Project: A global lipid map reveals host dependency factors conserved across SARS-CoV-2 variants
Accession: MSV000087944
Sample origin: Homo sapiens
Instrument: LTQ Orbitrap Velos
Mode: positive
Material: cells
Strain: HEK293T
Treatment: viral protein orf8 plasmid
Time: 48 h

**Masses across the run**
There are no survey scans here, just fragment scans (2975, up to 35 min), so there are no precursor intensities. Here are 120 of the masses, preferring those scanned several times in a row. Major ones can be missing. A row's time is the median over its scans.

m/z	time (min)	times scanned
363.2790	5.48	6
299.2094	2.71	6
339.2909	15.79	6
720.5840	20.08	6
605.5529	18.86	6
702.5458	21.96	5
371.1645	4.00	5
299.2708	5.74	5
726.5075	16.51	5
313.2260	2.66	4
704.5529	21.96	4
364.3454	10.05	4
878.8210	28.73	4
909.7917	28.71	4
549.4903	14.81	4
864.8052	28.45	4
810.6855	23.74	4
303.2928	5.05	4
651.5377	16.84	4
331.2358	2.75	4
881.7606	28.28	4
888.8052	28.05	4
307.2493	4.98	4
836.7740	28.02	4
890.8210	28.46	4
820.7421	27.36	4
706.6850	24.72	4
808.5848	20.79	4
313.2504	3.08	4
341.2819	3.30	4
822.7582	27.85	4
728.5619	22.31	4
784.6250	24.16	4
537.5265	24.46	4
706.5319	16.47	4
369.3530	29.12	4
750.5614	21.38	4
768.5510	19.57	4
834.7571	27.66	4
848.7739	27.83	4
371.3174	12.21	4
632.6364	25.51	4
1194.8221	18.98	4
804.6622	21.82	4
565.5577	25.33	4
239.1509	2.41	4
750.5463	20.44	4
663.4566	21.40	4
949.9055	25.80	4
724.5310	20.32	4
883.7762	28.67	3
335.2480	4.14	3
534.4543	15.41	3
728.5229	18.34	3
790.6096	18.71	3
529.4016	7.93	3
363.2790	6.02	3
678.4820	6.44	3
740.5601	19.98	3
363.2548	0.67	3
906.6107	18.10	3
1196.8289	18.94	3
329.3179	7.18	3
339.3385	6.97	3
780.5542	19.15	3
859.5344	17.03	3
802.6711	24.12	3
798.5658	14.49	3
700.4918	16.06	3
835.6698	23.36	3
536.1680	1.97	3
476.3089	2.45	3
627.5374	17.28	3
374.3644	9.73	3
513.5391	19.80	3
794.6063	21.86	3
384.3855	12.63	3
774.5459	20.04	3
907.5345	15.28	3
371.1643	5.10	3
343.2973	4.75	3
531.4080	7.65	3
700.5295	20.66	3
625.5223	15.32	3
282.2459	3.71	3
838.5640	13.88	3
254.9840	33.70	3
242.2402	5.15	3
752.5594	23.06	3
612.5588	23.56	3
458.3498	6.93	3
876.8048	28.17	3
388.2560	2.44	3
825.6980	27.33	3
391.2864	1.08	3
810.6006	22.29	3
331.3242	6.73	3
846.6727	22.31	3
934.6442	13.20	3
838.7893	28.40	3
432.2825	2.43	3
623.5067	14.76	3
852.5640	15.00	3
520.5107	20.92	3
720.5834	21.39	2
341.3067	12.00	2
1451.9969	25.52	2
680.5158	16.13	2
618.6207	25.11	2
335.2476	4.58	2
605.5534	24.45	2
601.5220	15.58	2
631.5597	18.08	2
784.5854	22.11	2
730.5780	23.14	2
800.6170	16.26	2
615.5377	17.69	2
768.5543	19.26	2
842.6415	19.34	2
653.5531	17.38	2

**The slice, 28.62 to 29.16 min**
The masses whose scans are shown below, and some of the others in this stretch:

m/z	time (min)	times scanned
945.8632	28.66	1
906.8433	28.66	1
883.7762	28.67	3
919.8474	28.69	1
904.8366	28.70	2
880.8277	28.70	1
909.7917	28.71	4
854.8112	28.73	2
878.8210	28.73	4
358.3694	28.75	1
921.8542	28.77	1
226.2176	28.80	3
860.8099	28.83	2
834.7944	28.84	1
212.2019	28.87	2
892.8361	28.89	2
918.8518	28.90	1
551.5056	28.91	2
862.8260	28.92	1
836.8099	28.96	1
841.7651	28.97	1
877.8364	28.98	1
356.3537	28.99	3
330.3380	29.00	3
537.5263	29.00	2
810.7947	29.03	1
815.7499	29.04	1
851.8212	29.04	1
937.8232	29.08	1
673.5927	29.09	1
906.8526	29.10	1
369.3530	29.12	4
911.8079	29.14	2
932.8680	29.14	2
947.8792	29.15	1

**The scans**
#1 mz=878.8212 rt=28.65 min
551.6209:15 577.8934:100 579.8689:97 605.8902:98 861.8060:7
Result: Ion formula probably C55H108NO6+. This scan alone may not settle the call. Much of the strong signal is not assigned to this ion.

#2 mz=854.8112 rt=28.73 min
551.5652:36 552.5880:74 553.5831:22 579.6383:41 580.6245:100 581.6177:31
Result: Ion formula probably C53H106NO6+. What was isolated is the M+2 isotope of that ion.

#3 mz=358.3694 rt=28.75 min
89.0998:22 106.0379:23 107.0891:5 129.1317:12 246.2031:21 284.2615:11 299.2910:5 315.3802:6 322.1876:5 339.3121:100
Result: Ion formula probably C22H48NO2+. Much of the strong signal is not assigned to this ion.

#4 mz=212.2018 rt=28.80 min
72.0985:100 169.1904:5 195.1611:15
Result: Ion formula probably C13H26NO+. Much of the strong signal is not assigned to this ion.

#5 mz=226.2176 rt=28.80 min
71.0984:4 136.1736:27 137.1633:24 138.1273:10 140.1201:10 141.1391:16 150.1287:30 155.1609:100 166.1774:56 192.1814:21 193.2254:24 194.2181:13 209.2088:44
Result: Ion formula probably C14H28NO+. This scan alone may not settle the call. Much of the strong signal is not assigned to this ion.

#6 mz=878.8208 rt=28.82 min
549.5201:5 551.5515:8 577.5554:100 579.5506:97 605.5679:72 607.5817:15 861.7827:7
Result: Ion formula probably C55H108NO6+.

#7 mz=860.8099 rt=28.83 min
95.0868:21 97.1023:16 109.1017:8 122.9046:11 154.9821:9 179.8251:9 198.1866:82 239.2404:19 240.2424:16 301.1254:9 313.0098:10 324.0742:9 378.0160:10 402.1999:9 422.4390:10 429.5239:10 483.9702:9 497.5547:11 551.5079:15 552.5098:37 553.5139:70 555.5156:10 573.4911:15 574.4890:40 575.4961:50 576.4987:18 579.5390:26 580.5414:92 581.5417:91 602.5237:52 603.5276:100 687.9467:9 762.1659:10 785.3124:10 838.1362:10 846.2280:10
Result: Ion formula probably C55H106NO5+.

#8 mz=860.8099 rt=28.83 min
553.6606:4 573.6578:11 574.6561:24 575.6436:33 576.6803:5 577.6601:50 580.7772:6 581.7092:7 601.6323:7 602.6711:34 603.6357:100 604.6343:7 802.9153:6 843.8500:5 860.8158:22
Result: Ion formula probably C55H106NO5+.

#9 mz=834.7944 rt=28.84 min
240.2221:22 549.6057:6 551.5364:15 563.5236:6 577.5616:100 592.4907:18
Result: Ion formula probably C53H104NO5+.

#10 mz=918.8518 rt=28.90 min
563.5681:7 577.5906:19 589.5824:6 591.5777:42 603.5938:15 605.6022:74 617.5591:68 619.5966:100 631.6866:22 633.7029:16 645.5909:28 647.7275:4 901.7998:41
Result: Ion formula probably C58H112NO6+.

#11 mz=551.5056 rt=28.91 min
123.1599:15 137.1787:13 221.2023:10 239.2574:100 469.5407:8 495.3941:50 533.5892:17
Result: Ion formula C35H67O4+; adduct and structure open. This scan alone may not settle the call.

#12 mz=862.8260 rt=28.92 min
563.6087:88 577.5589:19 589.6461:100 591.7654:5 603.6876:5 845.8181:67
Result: Ion formula probably C55H108NO5+. This scan alone may not settle the call.

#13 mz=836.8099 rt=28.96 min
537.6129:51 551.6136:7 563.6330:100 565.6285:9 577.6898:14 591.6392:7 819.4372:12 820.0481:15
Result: Ion formula probably C53H106NO5+.

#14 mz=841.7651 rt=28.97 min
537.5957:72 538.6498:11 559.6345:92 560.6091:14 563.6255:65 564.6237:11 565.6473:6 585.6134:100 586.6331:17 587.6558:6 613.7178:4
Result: Ion formula C53H102NaO5+; adduct and structure open. This ion alone may not settle the call.

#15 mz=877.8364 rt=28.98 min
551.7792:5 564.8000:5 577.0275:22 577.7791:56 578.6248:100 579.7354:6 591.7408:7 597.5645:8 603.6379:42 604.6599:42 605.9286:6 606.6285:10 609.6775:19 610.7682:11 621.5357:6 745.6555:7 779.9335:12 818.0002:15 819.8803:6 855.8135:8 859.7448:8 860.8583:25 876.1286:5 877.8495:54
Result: Ion formula probably C55H109N2O5+. This scan alone may not settle the call.

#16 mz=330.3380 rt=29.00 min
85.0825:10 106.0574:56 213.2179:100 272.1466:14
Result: Ion formula C20H44NO2+; adduct and structure open. Much of the strong signal is not assigned to this ion.

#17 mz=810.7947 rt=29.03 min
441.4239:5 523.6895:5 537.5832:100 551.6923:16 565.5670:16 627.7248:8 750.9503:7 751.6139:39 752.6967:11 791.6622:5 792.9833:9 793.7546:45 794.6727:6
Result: Ion formula probably C51H104NO5+. This scan alone may not settle the call.

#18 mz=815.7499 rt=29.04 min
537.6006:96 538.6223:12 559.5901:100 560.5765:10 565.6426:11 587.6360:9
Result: Ion formula probably C51H100NaO5+. This ion alone may not settle the call.

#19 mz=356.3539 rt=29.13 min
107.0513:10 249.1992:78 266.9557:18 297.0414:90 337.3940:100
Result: Ion formula C22H46NO2+; adduct and structure open.

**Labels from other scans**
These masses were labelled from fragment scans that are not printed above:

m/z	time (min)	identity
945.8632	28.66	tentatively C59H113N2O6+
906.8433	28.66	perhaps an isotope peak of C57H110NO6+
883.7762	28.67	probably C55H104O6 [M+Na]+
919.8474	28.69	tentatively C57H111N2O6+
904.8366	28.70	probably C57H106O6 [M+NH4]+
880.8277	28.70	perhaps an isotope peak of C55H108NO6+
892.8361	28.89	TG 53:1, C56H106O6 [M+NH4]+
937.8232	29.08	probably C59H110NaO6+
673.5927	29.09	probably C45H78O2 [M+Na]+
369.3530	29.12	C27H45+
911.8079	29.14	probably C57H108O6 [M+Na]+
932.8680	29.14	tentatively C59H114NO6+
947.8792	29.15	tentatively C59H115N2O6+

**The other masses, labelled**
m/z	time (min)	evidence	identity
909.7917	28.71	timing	probably [M+Na]+ of the molecule that gives 904.8366 (C57H106O6)
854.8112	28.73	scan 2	perhaps an isotope peak of C53H106NO6+
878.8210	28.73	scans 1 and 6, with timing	probably [M+NH4]+ of the molecule that gives 883.7762 (C55H104O6)
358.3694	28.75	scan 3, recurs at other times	tentatively C22H48NO2+ (the spectrum may be mixed) (perhaps background, or a peak's tail)
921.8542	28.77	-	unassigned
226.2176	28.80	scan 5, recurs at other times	tentatively C14H28NO+ (the spectrum may be mixed) (perhaps background, or a peak's tail)
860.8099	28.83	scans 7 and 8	tentatively C55H106NO5+
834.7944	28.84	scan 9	tentatively C53H104NO5+
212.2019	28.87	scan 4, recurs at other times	tentatively C13H26NO+ (the spectrum may be mixed) (perhaps background, or a peak's tail)
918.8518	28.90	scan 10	tentatively C58H112NO6+
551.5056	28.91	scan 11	probably C35H67O4+
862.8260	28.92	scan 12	tentatively C55H108NO5+
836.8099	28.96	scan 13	tentatively C53H106NO5+
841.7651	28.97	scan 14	probably C53H102NaO5+
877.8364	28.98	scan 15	tentatively C55H109N2O5+
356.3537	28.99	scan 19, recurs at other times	probably C22H46NO2+ (perhaps background, or a peak's tail)
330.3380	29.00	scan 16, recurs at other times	probably C20H44NO2+ (the spectrum may be mixed) (perhaps background, or a peak's tail)
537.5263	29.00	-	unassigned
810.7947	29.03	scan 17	tentatively C51H104NO5+
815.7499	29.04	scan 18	tentatively C51H100NaO5+
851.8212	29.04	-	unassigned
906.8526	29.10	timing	probably [M+NH4]+ of the molecule that gives 911.8079 (C57H108O6)

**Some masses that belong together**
- At 28.67 min, 2 masses probably come from one molecule, C55H104O6: 883.7762 [M+Na]+ and 878.8210 [M+NH4]+.
- At 28.70 min, 2 masses probably come from one molecule, C57H106O6: 904.8366 [M+NH4]+ and 909.7917 [M+Na]+.
- At 29.14 min, 2 masses probably come from one molecule, C57H108O6: 911.8079 [M+Na]+ and 906.8526 [M+NH4]+.